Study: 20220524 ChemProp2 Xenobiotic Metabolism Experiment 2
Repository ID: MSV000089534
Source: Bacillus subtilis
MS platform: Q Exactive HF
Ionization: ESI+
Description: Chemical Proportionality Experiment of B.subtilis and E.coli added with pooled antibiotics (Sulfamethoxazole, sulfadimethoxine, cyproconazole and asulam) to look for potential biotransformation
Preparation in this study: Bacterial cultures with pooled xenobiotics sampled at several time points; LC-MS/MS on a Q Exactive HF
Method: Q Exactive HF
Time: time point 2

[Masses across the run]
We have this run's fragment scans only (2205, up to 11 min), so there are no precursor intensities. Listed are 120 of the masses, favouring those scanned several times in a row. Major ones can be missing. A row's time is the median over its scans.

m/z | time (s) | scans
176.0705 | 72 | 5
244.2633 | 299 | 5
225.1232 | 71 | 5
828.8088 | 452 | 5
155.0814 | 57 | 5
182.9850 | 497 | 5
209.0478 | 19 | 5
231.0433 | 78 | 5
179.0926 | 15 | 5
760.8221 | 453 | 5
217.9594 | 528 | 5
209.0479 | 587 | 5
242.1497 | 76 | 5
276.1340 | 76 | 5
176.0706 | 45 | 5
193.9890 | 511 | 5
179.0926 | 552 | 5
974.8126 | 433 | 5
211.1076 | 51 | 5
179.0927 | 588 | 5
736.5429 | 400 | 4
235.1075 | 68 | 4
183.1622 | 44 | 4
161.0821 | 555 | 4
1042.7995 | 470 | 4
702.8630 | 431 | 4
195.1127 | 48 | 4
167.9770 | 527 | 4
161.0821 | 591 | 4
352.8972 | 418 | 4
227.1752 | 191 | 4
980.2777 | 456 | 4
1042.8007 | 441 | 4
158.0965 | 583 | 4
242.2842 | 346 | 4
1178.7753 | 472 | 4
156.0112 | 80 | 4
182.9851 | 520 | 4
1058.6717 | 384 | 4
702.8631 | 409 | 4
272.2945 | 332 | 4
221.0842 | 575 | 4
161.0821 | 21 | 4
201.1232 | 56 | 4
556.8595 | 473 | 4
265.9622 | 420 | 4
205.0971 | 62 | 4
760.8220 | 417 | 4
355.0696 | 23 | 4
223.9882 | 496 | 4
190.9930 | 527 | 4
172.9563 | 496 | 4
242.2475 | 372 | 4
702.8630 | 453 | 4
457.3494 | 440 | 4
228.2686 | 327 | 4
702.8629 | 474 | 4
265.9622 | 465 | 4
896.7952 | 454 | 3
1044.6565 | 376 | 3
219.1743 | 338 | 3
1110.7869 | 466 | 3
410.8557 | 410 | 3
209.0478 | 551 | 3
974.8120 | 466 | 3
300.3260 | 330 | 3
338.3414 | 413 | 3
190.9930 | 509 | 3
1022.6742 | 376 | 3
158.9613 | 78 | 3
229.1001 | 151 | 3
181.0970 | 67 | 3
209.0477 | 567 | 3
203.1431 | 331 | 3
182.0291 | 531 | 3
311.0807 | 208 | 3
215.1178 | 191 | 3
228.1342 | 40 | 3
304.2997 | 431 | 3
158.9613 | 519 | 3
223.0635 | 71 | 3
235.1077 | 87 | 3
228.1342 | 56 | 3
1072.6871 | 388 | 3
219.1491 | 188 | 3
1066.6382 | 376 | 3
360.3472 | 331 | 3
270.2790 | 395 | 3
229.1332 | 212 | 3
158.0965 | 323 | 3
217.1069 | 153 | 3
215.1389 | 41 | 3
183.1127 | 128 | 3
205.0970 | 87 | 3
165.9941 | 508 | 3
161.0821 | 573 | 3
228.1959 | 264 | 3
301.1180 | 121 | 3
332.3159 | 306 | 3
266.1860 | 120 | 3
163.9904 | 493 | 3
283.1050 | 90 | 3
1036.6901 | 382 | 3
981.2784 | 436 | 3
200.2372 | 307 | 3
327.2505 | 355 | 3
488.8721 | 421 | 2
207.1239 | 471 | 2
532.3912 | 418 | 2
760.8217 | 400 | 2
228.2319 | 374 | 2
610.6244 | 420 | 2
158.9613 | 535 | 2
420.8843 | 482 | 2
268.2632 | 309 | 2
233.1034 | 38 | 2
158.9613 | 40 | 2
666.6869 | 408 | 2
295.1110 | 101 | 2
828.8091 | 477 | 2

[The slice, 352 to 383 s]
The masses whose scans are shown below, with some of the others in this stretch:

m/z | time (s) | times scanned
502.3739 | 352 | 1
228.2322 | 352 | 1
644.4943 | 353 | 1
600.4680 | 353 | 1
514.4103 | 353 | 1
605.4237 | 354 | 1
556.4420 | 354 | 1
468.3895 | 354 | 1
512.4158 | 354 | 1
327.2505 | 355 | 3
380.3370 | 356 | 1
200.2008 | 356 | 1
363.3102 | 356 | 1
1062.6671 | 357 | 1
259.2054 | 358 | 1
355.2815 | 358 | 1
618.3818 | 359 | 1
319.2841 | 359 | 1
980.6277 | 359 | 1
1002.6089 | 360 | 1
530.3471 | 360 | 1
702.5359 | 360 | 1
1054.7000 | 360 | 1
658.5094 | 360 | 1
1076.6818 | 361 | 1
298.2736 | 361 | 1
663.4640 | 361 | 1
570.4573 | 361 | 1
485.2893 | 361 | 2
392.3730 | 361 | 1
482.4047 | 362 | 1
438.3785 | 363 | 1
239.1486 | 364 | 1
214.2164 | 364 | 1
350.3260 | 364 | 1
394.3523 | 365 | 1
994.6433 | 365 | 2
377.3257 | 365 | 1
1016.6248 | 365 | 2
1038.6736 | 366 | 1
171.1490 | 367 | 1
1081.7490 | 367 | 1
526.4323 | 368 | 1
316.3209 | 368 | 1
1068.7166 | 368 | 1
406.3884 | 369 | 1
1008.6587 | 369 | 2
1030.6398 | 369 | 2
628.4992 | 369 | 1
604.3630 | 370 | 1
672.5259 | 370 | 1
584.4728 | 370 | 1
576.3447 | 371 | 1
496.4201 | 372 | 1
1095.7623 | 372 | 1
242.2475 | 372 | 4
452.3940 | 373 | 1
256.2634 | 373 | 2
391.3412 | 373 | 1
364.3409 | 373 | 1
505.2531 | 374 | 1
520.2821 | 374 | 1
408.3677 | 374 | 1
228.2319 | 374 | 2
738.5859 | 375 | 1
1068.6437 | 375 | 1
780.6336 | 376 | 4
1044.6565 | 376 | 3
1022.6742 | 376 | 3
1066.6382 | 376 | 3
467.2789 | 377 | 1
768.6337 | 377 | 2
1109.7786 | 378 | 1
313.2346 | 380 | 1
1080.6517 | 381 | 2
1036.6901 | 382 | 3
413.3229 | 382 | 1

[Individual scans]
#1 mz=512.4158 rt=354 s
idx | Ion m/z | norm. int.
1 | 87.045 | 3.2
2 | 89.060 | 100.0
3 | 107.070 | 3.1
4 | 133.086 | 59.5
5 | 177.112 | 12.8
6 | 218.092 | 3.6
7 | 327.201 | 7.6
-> C26H58NO8+; most likely C26H54O8 as [M+NH4]+. No structure assigned. Confidence 0.96.
Peak assignments:
- 327.201 C14H31O8+
- 177.112 C8H17O4+
- 133.086 C6H13O3+
- 89.060 C4H9O2+

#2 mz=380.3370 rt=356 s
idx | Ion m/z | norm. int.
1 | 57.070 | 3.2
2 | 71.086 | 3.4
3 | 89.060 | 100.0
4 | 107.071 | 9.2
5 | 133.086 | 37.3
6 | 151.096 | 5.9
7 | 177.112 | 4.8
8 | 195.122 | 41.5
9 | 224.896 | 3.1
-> [M+NH4]+ of C20H42O5; a weak lead is 3,6,9,12-Tetraoxatetracosan-1-ol, CCCCCCCCCCCCOCCOCCOCCOCCO or something close to it. Confidence 0.69.
Peak assignments:
- 195.122 C8H19O5+
- 151.096 C6H15O4+
- 107.071 C4H11O3+

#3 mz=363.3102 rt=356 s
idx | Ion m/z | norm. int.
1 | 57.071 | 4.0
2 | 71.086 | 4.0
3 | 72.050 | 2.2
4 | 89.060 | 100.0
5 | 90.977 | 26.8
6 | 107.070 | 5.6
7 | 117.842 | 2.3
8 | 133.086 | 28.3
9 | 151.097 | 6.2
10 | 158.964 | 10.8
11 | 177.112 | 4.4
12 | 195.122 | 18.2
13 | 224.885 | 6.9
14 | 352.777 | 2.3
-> Comes out with scan 2, and together they fit one molecule, C20H42O5, as [M+NH4]+ there and [M+H]+ here. That would make the ion C20H43O5+.
Peak assignments:
- 195.122 C8H19O5+
- 151.097 C6H15O4+
- 107.070 C4H11O3+
- 71.086 C5H11+
- 57.071 C4H9+

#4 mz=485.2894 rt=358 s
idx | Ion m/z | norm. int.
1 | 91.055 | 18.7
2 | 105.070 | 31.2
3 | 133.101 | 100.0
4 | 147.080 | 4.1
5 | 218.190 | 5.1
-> Level 3: C29H40O6 | [M+H]+ | CCCc1ccc(C2OC(C(O)CO)C3OC(c4ccc(CCC)cc4)OC(CCC)C3O2)cc1 or isomer.
Peak assignments:
- 147.080 C10H11O+
- 133.101 C10H13+
- 105.070 C8H9+
- 91.055 C7H7+

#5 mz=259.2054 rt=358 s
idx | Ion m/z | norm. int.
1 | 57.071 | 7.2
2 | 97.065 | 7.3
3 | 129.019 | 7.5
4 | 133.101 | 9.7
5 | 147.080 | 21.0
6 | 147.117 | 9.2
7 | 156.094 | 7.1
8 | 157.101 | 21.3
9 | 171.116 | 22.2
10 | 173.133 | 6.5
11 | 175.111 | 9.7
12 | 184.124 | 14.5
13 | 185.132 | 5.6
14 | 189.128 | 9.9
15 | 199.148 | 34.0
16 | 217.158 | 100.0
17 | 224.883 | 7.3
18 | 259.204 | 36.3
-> Composition C18H27O+; not identified further. Confidence 0.94.
Peak assignments:
- 259.204 precursor
- 217.158 C15H21O+
- 199.148 C15H19+
- 189.128 C13H17O+
- 185.132 C14H17+
- 184.124 C14H16+•
- 173.133 C13H17+
- 171.116 C13H15+
- 157.101 C12H13+
- 147.117 C11H15+
- 147.080 C10H11O+
- 133.101 C10H13+
- 97.065 C6H9O+
- 57.071 C4H9+

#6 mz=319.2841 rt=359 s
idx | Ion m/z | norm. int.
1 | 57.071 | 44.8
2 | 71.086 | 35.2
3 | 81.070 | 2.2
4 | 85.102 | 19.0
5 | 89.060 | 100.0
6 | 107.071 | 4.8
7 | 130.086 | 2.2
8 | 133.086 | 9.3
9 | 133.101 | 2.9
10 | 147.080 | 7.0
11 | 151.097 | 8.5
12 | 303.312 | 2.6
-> Level 2: Triethylene Glycol Monododecyl Ether | C18H38O4 | [M+H]+ | CCCCCCCCCCCCOCCOCCOCCO The spectrum does not place double bonds or branches.
Peak assignments:
- 151.097 C6H15O4+
- 107.071 C4H11O3+
- 85.102 C6H13+
- 71.086 C5H11+
- 57.071 C4H9+

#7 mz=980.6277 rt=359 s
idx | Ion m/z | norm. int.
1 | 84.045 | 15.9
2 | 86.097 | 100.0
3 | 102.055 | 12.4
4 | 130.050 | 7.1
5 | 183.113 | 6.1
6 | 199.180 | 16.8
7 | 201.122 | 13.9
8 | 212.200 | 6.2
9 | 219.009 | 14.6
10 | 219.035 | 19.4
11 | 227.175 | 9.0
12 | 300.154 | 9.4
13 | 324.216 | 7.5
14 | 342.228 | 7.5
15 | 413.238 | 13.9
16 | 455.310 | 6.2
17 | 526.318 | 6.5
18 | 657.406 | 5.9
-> C49H86N7O13+; most likely C49H85N7O13 as [M+H]+. No structure assigned. Confidence 0.95.
Structure candidates for C49H85N7O13 [M+H]+, most likely first:
- 7% CC(C)CCCCCCCC1CC(=O)NC(CCC(=O)O)C(=O)NC(CC(C)C)C(=O)NC(CC(C)C)C(=O)NC(C)C(=O)NC(CC(=O)O)C(=O)NC(CC(C)C)C(=O)NC(CC(C)C)C(=O)O1 (in silico)
- 3% CCC(C)CCCCCCC1CC(=O)NC(CCC(=O)O)C(=O)NC(CC(C)C)C(=O)NC(CC(C)C)C(=O)NC(C)C(=O)NC(CC(=O)O)C(=O)NC(CC(C)C)C(=O)NC(CC(C)C)C(=O)O1 (in silico)
- 90% not listed
Peak assignments:
- 657.406 C32H57N4O10+
- 342.228 C18H32NO5+
- 324.216 C18H30NO4+
- 227.175 C12H23N2O2+
- 199.180 C11H23N2O+
- 183.113 C9H15N2O2+
- 130.050 C5H8NO3+
- 102.055 C4H8NO2+
- 86.097 C5H12N+
- 84.045 C4H6NO+

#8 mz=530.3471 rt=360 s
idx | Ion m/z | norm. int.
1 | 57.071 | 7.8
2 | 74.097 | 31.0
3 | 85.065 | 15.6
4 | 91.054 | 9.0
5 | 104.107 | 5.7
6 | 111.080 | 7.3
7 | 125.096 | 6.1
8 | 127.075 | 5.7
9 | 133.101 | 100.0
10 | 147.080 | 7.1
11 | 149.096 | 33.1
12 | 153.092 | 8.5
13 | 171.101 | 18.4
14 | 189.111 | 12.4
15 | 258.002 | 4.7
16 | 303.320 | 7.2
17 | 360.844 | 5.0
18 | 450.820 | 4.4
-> Composition C31H48NO6+; not identified further. Confidence 0.97.
Peak assignments:
- 189.111 C9H17O4+
- 171.101 C9H15O3+
- 153.092 C9H13O2+
- 149.096 C10H13O+
- 147.080 C10H11O+
- 133.101 C10H13+
- 127.075 C7H11O2+
- 125.096 C8H13O+
- 111.080 C7H11O+
- 91.054 C7H7+
- 85.065 C5H9O+
- 57.071 C4H9+

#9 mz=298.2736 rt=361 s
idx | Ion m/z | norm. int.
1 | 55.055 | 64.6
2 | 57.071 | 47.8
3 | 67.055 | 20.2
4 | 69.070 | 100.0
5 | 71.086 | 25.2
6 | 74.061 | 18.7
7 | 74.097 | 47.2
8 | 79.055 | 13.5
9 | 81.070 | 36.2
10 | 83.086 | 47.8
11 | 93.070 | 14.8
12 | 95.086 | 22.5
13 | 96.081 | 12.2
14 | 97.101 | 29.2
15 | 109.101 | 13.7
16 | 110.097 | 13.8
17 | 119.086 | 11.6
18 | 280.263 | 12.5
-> Composition C18H36NO2+; not identified further. Confidence 1.00.
Peak assignments:
- 280.263 C18H34NO+
- 119.086 C9H11+
- 109.101 C8H13+
- 97.101 C7H13+
- 95.086 C7H11+
- 93.070 C7H9+
- 83.086 C6H11+
- 81.070 C6H9+
- 79.055 C6H7+
- 71.086 C5H11+
- 69.070 C5H9+
- 67.055 C5H7+
- 57.071 C4H9+
- 55.055 C4H7+

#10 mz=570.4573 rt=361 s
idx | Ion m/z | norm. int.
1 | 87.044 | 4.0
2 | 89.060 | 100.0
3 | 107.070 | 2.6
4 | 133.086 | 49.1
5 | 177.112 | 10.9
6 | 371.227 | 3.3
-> C29H64NO9+; most likely C29H60O9 as [M+NH4]+. No structure assigned. Confidence 0.96. Class: Organooxygen compounds.
Structure candidates for C29H60O9 [M+NH4]+, most likely first:
- 26% CCCCCCCCCCCC(C)OCCOCCOCCOCCOCCOCCOCCOCCO
- 14% CCCCCCCCCCCCCOCCOCCOCCOCCOCCOCCOCCOCCO
- 4% CCCCCCCCCCC(CC)OCCOCCOCCOCCOCCOCCOCCOCCO (in silico)
- 3% CCCCCCC(CCCCCC)OCCOCCOCCOCCOCCOCCOCCOCCO (in silico)
- 53% not listed
Peak assignments:
- 177.112 C8H17O4+
- 133.086 C6H13O3+
- 89.060 C4H9O2+

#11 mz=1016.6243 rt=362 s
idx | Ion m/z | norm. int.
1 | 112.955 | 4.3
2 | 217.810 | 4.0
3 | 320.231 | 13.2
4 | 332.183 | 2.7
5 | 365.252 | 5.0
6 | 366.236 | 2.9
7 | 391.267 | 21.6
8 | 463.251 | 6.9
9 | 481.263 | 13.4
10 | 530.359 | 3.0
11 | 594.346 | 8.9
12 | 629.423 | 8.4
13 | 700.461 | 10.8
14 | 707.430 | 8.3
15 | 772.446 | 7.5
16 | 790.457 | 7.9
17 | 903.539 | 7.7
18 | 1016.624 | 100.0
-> [M+Na]+ of C50H87N7O13; a weak lead is Lipopeptide NO, CC(C)CCCCCCC1CC(=O)NC(CCC(=O)O)C(=O)NC(CC(C)C)C(=O)NC(CC(C)C)C(=O)NC(C(C)C)C(=O)NC(CC(=O)O)C(=O)NC(CC(C)C)C(=O)NC(CC(C)C)C(=O)O1 or something close to it. Confidence 0.53.
Structure candidates for C50H87N7O13 [M+Na]+, most likely first:
- 16% Lipopeptide NO, CC(C)CCCCCCC1CC(=O)NC(CCC(=O)O)C(=O)NC(CC(C)C)C(=O)NC(CC(C)C)C(=O)NC(C(C)C)C(=O)NC(CC(=O)O)C(=O)NC(CC(C)C)C(=O)NC(CC(C)C)C(=O)O1
- 9% CCCCCCCCCC1CC(=O)NC(CCC(=O)O)C(=O)NC(CC(C)C)C(=O)NC(CC(C)C)C(=O)NC(C(C)C)C(=O)NC(CC(=O)O)C(=O)NC(CC(C)C)C(=O)NC(CC(C)C)C(=O)O1
- 3% CCC(C)C1NC(=O)C(CC(C)C)NC(=O)C(CC(=O)O)NC(=O)C(C(C)C)NC(=O)C(CC(C)C)NC(=O)C(CC(C)C)NC(=O)C(CCC(=O)O)NC(=O)CC(CCCCCCC(C)C)OC1=O (in silico)
- 72% not listed
Peak assignments:
- 1016.624 precursor
- 903.539 C44H76N6NaO12+
- 320.231 C16H31N3NaO2+

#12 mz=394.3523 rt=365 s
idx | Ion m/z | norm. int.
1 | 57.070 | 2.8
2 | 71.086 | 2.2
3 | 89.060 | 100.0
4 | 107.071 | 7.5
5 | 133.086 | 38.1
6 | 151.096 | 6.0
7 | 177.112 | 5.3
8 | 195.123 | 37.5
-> C21H48NO5+; most likely C21H44O5 as [M+NH4]+. No structure assigned. Confidence 0.98.
Structure candidates for C21H44O5 [M+NH4]+, most likely first:
- 13% 2-[2-[2-(2-tridecoxyethoxy)ethoxy]ethoxy]ethanol, CCCCCCCCCCCCCOCCOCCOCCOCCO
- 6% 2-[2-[2-(2-tridecan-7-yloxyethoxy)ethoxy]ethoxy]ethanol, CCCCCCC(CCCCCC)OCCOCCOCCOCCO
- 4% CCCCCCCCCCCC(C)OCCOCCOCCOCCO (in silico)
- 77% not listed
Peak assignments:
- 195.123 C8H19O5+
- 151.096 C6H15O4+
- 107.071 C4H11O3+

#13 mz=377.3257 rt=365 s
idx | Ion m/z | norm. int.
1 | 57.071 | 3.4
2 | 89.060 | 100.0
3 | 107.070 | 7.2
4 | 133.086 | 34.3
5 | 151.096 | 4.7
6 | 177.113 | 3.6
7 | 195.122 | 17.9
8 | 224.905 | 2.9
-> Elutes with scan 12, and together they fit one molecule, C21H44O5, as [M+NH4]+ there and [M+H]+ here. [M+H]+ of C21H44O5; a weak lead is 2-[2-[2-(2-tridecoxyethoxy)ethoxy]ethoxy]ethanol, CCCCCCCCCCCCCOCCOCCOCCOCCO or something close to it. Confidence 0.56.
Peak assignments:
- 195.122 C8H19O5+
- 151.096 C6H15O4+
- 107.070 C4H11O3+

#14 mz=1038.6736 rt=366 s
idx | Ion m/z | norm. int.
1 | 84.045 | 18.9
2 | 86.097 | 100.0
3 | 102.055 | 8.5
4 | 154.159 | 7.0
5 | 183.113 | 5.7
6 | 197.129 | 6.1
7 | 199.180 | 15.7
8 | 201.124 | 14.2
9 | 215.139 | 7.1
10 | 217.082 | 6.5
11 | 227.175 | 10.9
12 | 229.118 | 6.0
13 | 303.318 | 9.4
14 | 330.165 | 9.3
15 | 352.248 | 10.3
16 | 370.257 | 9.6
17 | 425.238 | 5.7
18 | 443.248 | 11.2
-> C52H92N7O14+; most likely C52H91N7O14 as [M+H]+. No structure assigned. Confidence 0.92. Class: Peptidomimetics.
Peak assignments:
- 425.238 C19H37O10+
- 370.257 C16H32N7O3+
- 352.248 C20H34NO4+
- 229.118 C10H17N2O4+
- 227.175 C12H23N2O2+
- 217.082 C8H13N2O5+
- 215.139 C10H19N2O3+
- 201.124 C9H17N2O3+
- 199.180 C11H23N2O+
- 197.129 C10H17N2O2+
- 183.113 C9H15N2O2+
- 154.159 C10H20N+
- 102.055 C4H8NO2+
- 86.097 C5H12N+
- 84.045 C4H6NO+

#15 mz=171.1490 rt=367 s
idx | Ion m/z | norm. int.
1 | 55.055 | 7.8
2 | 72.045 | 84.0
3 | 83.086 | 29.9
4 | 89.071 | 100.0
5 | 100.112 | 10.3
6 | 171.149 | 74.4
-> C9H19N2O+; most likely C9H18N2O as [M+H]+. No structure assigned. Confidence 0.90.
Structure candidates for C9H18N2O [M+H]+, most likely first:
- 28% 3-Cyclohexyl-1,1-dimethylurea, CN(C)C(=O)NC1CCCCC1
- 72% not listed
Peak assignments:
- 171.149 precursor
- 100.112 C6H14N+
- 89.071 C3H9N2O+
- 83.086 C6H11+
- 72.045 C3H6NO+
- 55.055 C4H7+

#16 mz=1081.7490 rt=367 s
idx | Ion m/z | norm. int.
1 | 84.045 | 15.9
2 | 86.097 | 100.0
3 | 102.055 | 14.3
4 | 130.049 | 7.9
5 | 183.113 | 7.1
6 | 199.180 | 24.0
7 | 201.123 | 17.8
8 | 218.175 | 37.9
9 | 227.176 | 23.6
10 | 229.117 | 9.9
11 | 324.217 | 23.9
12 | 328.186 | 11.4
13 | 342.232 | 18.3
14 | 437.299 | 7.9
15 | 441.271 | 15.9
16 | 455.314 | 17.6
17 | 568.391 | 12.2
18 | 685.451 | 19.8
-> C55H101N8O13+; most likely C55H97N7O13 as [M+NH4]+. No structure assigned. Confidence 0.93. Class: Peptidomimetics.
Peak assignments:
- 324.217 C18H30NO4+
- 227.176 C12H23N2O2+
- 218.175 C11H24NO3+
- 201.123 C9H17N2O3+
- 199.180 C11H23N2O+
- 183.113 C9H15N2O2+
- 130.049 C5H8NO3+
- 102.055 C4H8NO2+
- 86.097 C5H12N+
- 84.045 C4H6NO+

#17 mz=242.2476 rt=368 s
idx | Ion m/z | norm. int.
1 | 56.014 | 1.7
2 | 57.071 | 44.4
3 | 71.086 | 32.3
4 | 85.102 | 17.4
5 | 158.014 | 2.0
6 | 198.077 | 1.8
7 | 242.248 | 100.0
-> Composition C15H32NO+; not identified further. Confidence 1.00.
Peak assignments:
- 242.248 precursor
- 85.102 C6H13+
- 71.086 C5H11+
- 57.071 C4H9+

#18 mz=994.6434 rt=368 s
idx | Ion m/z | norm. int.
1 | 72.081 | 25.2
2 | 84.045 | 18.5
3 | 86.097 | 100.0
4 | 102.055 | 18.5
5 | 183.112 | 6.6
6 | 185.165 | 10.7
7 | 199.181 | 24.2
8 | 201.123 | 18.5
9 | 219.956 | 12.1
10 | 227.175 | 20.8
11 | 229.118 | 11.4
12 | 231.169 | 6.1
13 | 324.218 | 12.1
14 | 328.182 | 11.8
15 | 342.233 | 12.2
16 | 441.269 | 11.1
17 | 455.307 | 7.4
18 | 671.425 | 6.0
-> Comes out with scan 11, and the two masses fit one molecule, C50H87N7O13, as [M+Na]+ there and [M+H]+ here. That would make the ion C50H88N7O13+.
Peak assignments:
- 441.269 C20H41O10+
- 342.233 C26H30+•
- 328.182 C10H26N5O7+
- 229.118 C10H17N2O4+
- 227.175 C12H23N2O2+
- 201.123 C9H17N2O3+
- 199.181 C11H23N2O+
- 185.165 C10H21N2O+
- 183.112 C9H15N2O2+
- 102.055 C4H8NO2+
- 86.097 C5H12N+
- 84.045 C4H6NO+
- 72.081 C4H10N+

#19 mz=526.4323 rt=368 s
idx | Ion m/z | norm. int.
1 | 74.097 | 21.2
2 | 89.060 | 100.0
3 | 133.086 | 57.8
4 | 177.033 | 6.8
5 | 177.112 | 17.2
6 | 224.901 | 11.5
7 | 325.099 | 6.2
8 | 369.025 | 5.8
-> Composition C27H60NO8+; not identified further. Confidence 0.99. Class: Organooxygen compounds.

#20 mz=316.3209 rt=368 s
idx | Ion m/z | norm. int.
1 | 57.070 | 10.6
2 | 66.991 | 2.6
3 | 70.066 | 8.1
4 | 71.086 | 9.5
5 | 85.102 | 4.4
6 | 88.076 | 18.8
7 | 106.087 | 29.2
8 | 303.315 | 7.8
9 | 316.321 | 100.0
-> Composition C19H42NO2+; not identified further. Confidence 1.00.
Peak assignments:
- 316.321 precursor
- 85.102 C6H13+
- 71.086 C5H11+
- 57.070 C4H9+

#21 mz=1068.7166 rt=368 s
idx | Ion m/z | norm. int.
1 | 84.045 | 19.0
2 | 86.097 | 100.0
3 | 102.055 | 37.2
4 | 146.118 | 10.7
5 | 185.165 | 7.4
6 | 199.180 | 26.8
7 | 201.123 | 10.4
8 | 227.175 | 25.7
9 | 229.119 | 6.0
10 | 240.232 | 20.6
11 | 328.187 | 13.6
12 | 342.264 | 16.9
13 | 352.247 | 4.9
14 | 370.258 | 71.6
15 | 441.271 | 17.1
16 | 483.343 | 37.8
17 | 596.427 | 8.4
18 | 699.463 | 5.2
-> Formula only (level 4): ion C54H98N7O14+; adduct uncertain.
Peak assignments:
- 370.258 C20H36NO5+
- 328.187 C15H26N3O5+
- 240.232 C15H30NO+
- 227.175 C12H23N2O2+
- 201.123 C9H17N2O3+
- 199.180 C11H23N2O+
- 185.165 C10H21N2O+
- 146.118 C7H16NO2+
- 102.055 C4H8NO2+
- 86.097 C5H12N+
- 84.045 C4H6NO+

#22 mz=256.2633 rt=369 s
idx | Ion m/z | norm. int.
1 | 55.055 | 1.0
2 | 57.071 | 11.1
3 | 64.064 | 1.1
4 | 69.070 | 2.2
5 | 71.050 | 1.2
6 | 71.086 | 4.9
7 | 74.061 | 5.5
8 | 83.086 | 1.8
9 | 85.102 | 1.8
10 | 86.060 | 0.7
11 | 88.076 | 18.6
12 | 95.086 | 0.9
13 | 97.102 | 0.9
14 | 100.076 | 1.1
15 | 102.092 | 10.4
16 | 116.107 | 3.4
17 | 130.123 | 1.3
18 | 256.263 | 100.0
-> Palmitamide, C16H33NO, [M+H]+, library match (level 2). SMILES CCCCCCCCCCCCCCCC(N)=O Branching and double-bond position are not determined by this spectrum.
Peak assignments:
- 256.263 precursor
- 130.123 C7H16NO+
- 116.107 C6H14NO+
- 102.092 C5H12NO+
- 100.076 C5H10NO+
- 97.102 C7H13+
- 95.086 C7H11+
- 88.076 C4H10NO+
- 86.060 C4H8NO+
- 85.102 C6H13+
- 83.086 C6H11+
- 74.061 C3H8NO+
- 71.086 C5H11+
- 71.050 C4H7O+
- 69.070 C5H9+
- 57.071 C4H9+
- 55.055 C4H7+

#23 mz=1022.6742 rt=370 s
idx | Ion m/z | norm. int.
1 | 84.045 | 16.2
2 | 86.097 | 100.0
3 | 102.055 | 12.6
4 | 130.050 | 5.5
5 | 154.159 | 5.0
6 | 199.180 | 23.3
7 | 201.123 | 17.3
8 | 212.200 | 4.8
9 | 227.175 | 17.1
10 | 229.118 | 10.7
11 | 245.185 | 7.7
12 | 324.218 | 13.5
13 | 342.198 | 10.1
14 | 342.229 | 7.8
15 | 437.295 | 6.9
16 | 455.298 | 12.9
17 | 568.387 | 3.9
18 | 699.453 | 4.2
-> C52H92N7O13+; most likely C52H91N7O13 as [M+H]+. No structure assigned. Confidence 0.98. Class: Peptidomimetics.
Peak assignments:
- 699.453 C35H63N4O10+
- 455.298 C21H39N6O5+
- 437.295 C31H37N2+
- 342.229 C19H28N5O+
- 342.198 C11H28N5O7+
- 324.218 C19H26N5+
- 245.185 C12H25N2O3+
- 229.118 C10H17N2O4+
- 227.175 C12H23N2O2+
- 201.123 C9H17N2O3+
- 199.180 C11H23N2O+
- 154.159 C10H20N+
- 130.050 C5H8NO3+
- 102.055 C4H8NO2+
- 86.097 C5H12N+
- 84.045 C4H6NO+

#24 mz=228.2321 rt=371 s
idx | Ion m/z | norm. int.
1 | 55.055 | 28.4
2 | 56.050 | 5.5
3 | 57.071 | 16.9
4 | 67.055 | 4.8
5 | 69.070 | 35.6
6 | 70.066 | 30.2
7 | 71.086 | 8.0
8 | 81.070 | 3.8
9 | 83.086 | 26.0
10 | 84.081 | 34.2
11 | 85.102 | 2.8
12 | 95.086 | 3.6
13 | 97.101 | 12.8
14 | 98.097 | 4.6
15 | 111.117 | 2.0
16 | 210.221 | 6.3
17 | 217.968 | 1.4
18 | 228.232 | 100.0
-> C14H30NO+; most likely C14H29NO as [M+H]+. No structure assigned. Confidence 0.86.
Peak assignments:
- 228.232 precursor
- 210.221 C14H28N+
- 111.117 C8H15+
- 98.097 C6H12N+
- 97.101 C7H13+
- 95.086 C7H11+
- 85.102 C6H13+
- 84.081 C5H10N+
- 83.086 C6H11+
- 81.070 C6H9+
- 71.086 C5H11+
- 70.066 C4H8N+
- 69.070 C5H9+
- 67.055 C5H7+
- 57.071 C4H9+
- 56.050 C3H6N+
- 55.055 C4H7+

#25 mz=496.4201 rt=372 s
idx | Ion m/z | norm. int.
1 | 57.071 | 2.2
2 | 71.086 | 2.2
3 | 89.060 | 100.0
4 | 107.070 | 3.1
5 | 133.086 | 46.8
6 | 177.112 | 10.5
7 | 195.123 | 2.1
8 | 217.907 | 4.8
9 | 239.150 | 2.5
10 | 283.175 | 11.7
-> C26H58NO7+; most likely C26H54O7 as [M+NH4]+. No structure assigned. Confidence 0.91.
Peak assignments:
- 283.175 C12H27O7+

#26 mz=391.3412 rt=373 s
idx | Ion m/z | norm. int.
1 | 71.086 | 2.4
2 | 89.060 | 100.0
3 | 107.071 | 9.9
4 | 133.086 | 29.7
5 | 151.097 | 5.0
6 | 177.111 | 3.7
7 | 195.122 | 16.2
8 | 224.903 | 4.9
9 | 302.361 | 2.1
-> Likely 2-[2-[2-(2-tetradecoxyethoxy)ethoxy]ethoxy]ethanol, CCCCCCCCCCCCCCOCCOCCOCCOCCO or a close isomer (C22H46O5, [M+H]+). Confidence 0.72. Class: Organooxygen compounds.
Peak assignments:
- 195.122 C8H19O5+
- 151.097 C6H15O4+
- 107.071 C4H11O3+

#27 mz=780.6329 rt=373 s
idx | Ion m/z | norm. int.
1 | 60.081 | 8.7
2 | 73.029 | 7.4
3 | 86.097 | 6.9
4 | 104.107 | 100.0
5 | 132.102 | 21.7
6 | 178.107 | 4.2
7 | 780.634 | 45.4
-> C46H86NO8+; most likely C46H86NO8 as [M]+. No structure assigned. Confidence 0.90. Class: Glycerolipids.
Peak assignments:
- 780.634 precursor
- 178.107 C7H16NO4+
- 132.102 C6H14NO2+
- 104.107 C5H14NO+
- 86.097 C5H12N+
- 73.029 C3H5O2+
- 60.081 C3H10N+

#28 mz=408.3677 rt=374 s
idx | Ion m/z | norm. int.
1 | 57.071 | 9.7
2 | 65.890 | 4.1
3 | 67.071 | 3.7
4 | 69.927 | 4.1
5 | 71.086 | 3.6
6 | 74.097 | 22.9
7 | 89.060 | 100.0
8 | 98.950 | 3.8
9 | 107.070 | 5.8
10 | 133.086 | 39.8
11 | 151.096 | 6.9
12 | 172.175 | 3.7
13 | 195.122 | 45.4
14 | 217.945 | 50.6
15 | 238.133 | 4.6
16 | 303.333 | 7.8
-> Appears at about the same time as scan 26, and the two masses fit one molecule, C22H46O5, as [M+H]+ there and [M+NH4]+ here. So this ion is probably C22H50NO5+.
Peak assignments:
- 195.122 C8H19O5+
- 151.096 C6H15O4+
- 107.070 C4H11O3+
- 57.071 C4H9+

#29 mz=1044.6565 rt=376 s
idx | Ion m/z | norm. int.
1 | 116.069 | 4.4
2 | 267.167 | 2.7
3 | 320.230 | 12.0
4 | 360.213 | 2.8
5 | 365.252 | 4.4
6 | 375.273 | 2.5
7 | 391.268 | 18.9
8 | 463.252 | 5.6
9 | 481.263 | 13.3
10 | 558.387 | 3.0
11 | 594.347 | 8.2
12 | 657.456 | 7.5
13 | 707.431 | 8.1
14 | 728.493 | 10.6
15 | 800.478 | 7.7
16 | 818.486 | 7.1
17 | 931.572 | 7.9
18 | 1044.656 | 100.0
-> Elutes with scan 23, and the two masses fit one molecule, C52H91N7O13, as [M+H]+ there and [M+Na]+ here. C52H91N7O13, seen as [M+Na]+. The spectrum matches Surfactin B, CC(C)CCCCCCCCC1CC(=O)NC(CCC(=O)O)C(=O)NC(CC(C)C)C(=O)NC(CC(C)C)C(=O)NC(C(C)C)C(=O)NC(CC(=O)O)C(=O)NC(CC(C)C)C(=O)NC(CC(C)C)C(=O)O1 (MSI level 2). Chain isomers are possible.

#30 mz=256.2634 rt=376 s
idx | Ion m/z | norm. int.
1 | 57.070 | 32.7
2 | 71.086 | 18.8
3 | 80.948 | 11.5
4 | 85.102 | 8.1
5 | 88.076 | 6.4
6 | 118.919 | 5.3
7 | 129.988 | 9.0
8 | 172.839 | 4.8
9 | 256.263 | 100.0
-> Composition C16H34NO+; not identified further. Confidence 1.00.
Structure candidates, most likely first:
- 20% Lauryldiethanolamine, CCCCCCCCCCCCN(CCO)CCO as [M+H-H2O]+
- 7% Palmitamide, CCCCCCCCCCCCCCCC(N)=O as [M+H]+
- 73% not listed
Peak assignments:
- 256.263 precursor
- 88.076 C4H10NO+
- 85.102 C6H13+
- 71.086 C5H11+
- 57.070 C4H9+

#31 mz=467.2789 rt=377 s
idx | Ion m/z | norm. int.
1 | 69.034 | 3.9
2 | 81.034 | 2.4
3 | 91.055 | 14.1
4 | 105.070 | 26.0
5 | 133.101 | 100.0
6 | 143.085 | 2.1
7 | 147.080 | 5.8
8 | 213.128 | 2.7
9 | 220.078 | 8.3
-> Best ion formula, uncertain: C29H39O5+. Confidence 0.54.
Peak assignments:
- 147.080 C10H11O+
- 133.101 C10H13+
- 105.070 C8H9+
- 91.055 C7H7+

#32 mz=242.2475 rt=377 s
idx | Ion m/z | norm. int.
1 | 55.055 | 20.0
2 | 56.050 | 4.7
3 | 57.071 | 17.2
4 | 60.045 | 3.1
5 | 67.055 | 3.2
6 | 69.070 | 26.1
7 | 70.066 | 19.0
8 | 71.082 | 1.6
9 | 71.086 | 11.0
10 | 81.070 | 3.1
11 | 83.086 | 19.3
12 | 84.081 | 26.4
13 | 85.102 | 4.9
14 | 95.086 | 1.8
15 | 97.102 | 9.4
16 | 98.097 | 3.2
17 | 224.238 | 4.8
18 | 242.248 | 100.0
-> C15H32NO+; most likely C15H31NO as [M+H]+. No structure assigned. Confidence 0.93.
Peak assignments:
- 242.248 precursor
- 224.238 C15H30N+
- 98.097 C6H12N+
- 97.102 C7H13+
- 95.086 C7H11+
- 85.102 C6H13+
- 84.081 C5H10N+
- 83.086 C6H11+
- 81.070 C6H9+
- 71.086 C5H11+
- 70.066 C4H8N+
- 69.070 C5H9+
- 67.055 C5H7+
- 60.045 C2H6NO+
- 57.071 C4H9+
- 56.050 C3H6N+
- 55.055 C4H7+

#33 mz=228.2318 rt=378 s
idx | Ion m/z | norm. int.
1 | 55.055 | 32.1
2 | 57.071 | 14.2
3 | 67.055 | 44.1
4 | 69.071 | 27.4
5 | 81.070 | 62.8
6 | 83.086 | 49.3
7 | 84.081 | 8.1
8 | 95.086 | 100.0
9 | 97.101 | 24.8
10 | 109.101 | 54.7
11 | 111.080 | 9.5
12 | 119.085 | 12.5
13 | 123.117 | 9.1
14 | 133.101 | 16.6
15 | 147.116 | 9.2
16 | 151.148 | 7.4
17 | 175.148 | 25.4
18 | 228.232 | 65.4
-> Composition C14H30NO+; not identified further. Confidence 1.00.
Peak assignments:
- 228.232 precursor
- 151.148 C11H19+
- 123.117 C9H15+
- 111.080 C7H11O+
- 109.101 C8H13+
- 97.101 C7H13+
- 95.086 C7H11+
- 84.081 C5H10N+
- 83.086 C6H11+
- 81.070 C6H9+
- 69.071 C5H9+
- 67.055 C5H7+
- 57.071 C4H9+
- 55.055 C4H7+

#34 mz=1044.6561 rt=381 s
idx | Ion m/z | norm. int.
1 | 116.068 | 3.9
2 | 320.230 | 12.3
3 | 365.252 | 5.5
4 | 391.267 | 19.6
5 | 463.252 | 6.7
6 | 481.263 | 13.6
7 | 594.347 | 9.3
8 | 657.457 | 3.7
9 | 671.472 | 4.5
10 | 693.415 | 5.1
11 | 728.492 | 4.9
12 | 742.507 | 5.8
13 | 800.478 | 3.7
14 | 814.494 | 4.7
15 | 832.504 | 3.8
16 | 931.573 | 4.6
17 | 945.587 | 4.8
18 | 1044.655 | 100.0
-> Comes out with scan 23, and together they fit one molecule, C52H91N7O13, as [M+H]+ there and [M+Na]+ here. [M+Na]+ of C52H91N7O13. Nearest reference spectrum Surfactin B, C(CC1NC(=O)CC(CCCCCCCCC(C)C)OC(=O)C(CC(C)C)NC(=O)C(CC(C)C)NC(=O)C(CC(=O)O)NC(=O)C(C(C)C)NC(=O)C(CC(C)C)NC(=O)C(CC(C)C)NC1=O)C(=O)O; the fit is partial, so an isomer is as likely. Branching and double-bond position are not determined by this spectrum.

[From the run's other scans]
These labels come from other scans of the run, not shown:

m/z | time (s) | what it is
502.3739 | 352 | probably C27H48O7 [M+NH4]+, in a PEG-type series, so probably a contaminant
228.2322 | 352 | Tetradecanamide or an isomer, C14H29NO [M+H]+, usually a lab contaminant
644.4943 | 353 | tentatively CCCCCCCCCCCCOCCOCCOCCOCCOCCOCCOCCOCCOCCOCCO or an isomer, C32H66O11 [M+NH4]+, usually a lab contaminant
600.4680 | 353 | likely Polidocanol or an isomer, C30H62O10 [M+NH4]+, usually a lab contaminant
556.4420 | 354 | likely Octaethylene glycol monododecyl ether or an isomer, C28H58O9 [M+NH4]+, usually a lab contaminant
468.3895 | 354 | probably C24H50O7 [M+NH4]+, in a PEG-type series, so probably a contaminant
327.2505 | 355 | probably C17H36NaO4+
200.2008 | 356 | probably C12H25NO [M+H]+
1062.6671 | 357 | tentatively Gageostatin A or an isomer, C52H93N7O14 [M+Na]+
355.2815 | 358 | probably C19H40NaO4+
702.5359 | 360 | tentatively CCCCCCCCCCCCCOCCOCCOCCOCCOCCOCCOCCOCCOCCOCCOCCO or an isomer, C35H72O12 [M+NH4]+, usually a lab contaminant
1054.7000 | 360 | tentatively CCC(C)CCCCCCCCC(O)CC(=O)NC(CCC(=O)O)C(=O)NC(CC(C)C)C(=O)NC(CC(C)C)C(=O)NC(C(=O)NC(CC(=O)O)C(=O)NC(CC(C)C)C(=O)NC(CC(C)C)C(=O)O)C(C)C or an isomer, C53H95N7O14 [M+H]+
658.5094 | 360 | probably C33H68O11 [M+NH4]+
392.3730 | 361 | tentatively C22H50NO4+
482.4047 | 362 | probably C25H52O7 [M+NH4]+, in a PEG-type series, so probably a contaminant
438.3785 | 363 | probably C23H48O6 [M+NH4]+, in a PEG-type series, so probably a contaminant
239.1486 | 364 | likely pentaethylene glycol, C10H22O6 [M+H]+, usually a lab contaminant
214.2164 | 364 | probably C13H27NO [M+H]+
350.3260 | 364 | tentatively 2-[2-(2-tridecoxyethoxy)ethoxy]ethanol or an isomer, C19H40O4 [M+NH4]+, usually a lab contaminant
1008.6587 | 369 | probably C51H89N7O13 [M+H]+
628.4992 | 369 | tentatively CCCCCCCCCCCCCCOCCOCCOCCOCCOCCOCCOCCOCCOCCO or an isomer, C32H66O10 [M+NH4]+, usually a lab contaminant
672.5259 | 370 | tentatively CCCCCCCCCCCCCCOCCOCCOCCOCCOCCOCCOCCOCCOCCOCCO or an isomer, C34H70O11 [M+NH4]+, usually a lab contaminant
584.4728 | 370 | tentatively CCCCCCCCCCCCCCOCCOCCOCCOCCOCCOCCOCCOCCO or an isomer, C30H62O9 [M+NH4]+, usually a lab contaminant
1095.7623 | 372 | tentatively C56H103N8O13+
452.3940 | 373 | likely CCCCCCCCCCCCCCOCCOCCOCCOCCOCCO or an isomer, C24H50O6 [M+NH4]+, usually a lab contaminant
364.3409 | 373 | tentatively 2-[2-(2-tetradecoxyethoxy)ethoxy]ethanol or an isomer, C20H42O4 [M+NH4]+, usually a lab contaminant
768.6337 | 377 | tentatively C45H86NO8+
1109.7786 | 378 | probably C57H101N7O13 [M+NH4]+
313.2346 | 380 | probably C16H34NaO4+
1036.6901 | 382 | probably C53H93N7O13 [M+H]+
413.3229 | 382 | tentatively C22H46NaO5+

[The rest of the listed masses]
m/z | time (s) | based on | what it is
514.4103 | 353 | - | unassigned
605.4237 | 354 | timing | probably [M+Na]+ of the molecule that gives 600.4680 (likely Polidocanol or an isomer), usually a lab contaminant
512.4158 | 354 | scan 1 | probably C26H54O8 [M+NH4]+, in a PEG-type series, so probably a contaminant
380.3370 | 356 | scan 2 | tentatively 3,6,9,12-Tetraoxatetracosan-1-ol or an isomer, C20H42O5 [M+NH4]+, usually a lab contaminant
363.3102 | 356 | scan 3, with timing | probably [M+H]+ of the molecule that gives 380.3370 (tentatively 3,6,9,12-Tetraoxatetracosan-1-ol or an isomer), usually a lab contaminant
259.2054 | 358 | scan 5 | C18H27O+
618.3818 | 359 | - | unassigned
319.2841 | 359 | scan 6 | putatively Triethylene Glycol Monododecyl Ether or an isomer, C18H38O4 [M+H]+, usually a lab contaminant
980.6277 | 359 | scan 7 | probably C49H85N7O13 [M+H]+
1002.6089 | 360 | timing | probably [M+Na]+ of the molecule that gives 980.6277 (C49H85N7O13)
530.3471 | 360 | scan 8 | C31H48NO6+
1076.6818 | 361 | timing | probably [M+Na]+ of the molecule that gives 1054.7000 (C53H95N7O14)
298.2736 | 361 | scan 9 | C18H36NO2+
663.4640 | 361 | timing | probably [M+Na]+ of the molecule that gives 658.5094 (C33H68O11)
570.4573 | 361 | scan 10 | probably C29H60O9 [M+NH4]+, in a PEG-type series, so probably a contaminant
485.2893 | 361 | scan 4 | tentatively CCCc1ccc(C2OC(C(O)CO)C3OC(c4ccc(CCC)cc4)OC(CCC)C3O2)cc1 or an isomer, C29H40O6 [M+H]+
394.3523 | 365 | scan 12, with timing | probably [M+NH4]+ of the molecule that gives 377.3257 (C21H44O5), usually a lab contaminant
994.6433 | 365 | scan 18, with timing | probably [M+H]+ of the molecule that gives 1016.6248 (tentatively Lipopeptide NO or an isomer)
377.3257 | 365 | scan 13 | tentatively 2-[2-[2-(2-tridecoxyethoxy)ethoxy]ethoxy]ethanol or an isomer, C21H44O5 [M+H]+, usually a lab contaminant
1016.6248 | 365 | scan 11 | tentatively Lipopeptide NO or an isomer, C50H87N7O13 [M+Na]+
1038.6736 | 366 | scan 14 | probably C52H91N7O14 [M+H]+
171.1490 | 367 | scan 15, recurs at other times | probably C9H18N2O [M+H]+ (perhaps background, or a peak's tail)
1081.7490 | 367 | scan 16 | probably C55H97N7O13 [M+NH4]+
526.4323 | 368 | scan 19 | C27H60NO8+, in a PEG-type series, so probably a contaminant
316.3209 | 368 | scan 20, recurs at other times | C19H42NO2+ (perhaps background, or a peak's tail)
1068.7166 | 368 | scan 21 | C54H98N7O14+
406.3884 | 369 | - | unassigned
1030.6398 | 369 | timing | probably [M+Na]+ of the molecule that gives 1008.6587 (C51H89N7O13)
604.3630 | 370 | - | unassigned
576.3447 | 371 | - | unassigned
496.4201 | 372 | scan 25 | probably C26H54O7 [M+NH4]+, in a PEG-type series, so probably a contaminant
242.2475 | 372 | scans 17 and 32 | probably C15H31NO [M+H]+
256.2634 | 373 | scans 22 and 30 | putatively Palmitamide or an isomer, C16H33NO [M+H]+, usually a lab contaminant
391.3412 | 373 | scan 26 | likely 2-[2-[2-(2-tetradecoxyethoxy)ethoxy]ethoxy]ethanol or an isomer, C22H46O5 [M+H]+, usually a lab contaminant
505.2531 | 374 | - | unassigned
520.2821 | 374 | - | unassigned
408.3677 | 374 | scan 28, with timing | probably [M+NH4]+ of the molecule that gives 391.3412 (C22H46O5), usually a lab contaminant
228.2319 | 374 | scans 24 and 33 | probably C14H29NO [M+H]+
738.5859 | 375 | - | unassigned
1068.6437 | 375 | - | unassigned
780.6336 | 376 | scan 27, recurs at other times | probably C46H86NO8 [M]+ (perhaps background, or a peak's tail)
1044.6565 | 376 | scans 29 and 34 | putatively Surfactin B or an isomer, C52H91N7O13 [M+Na]+
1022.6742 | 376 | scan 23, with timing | probably [M+H]+ of the molecule that gives 1044.6565 (putatively Surfactin B or an isomer)
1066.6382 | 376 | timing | probably [M+2Na-H]+ of the molecule that gives 1044.6565 (putatively Surfactin B or an isomer)
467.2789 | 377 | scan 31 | tentatively C29H39O5+
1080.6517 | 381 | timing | probably [M+2Na-H]+ of the molecule that gives 1036.6901 (C53H93N7O13)

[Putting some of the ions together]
- At 353 s, 2 masses probably come from one molecule, likely Polidocanol or an isomer (C30H62O10), usually a lab contaminant: 600.4680 [M+NH4]+ and 605.4237 [M+Na]+.
- At 356 s, 2 masses probably come from one molecule, tentatively 3,6,9,12-Tetraoxatetracosan-1-ol or an isomer (C20H42O5), usually a lab contaminant: 380.3370 [M+NH4]+ and 363.3102 [M+H]+.
- At 359 s, 2 masses probably come from one molecule, C49H85N7O13: 980.6277 [M+H]+ and 1002.6089 [M+Na]+.
- At 360 s, 2 masses probably come from one molecule, tentatively CCC(C)CCCCCCCCC(O)CC(=O)NC(CCC(=O)O)C(=O)NC(CC(C)C)C(=O)NC(CC(C)C)C(=O)NC(C(=O)NC(CC(=O)O)C(=O)NC(CC(C)C)C(=O)NC(CC(C)C)C(=O)O)C(C)C or an isomer (C53H95N7O14): 1054.7000 [M+H]+ and 1076.6818 [M+Na]+.
- At 360 s, 2 masses probably come from one molecule, C33H68O11: 658.5094 [M+NH4]+ and 663.4640 [M+Na]+.
- At 365 s, 2 masses probably come from one molecule, tentatively 2-[2-[2-(2-tridecoxyethoxy)ethoxy]ethoxy]ethanol or an isomer (C21H44O5), usually a lab contaminant: 377.3257 [M+H]+ and 394.3523 [M+NH4]+.
- At 365 s, 2 masses probably come from one molecule, tentatively Lipopeptide NO or an isomer (C50H87N7O13): 1016.6248 [M+Na]+ and 994.6433 [M+H]+.
- At 369 s, 2 masses probably come from one molecule, C51H89N7O13: 1008.6587 [M+H]+ and 1030.6398 [M+Na]+.
- At 373 s, 2 masses probably come from one molecule, likely 2-[2-[2-(2-tetradecoxyethoxy)ethoxy]ethoxy]ethanol or an isomer (C22H46O5), usually a lab contaminant: 391.3412 [M+H]+ and 408.3677 [M+NH4]+.
- At 376 s, 3 masses probably come from one molecule, putatively Surfactin B or an isomer (C52H91N7O13): 1044.6565 [M+Na]+, 1022.6742 [M+H]+ and 1066.6382 [M+2Na-H]+.
- At 382 s, 2 masses probably come from one molecule, C53H93N7O13: 1036.6901 [M+H]+ and 1080.6517 [M+2Na-H]+.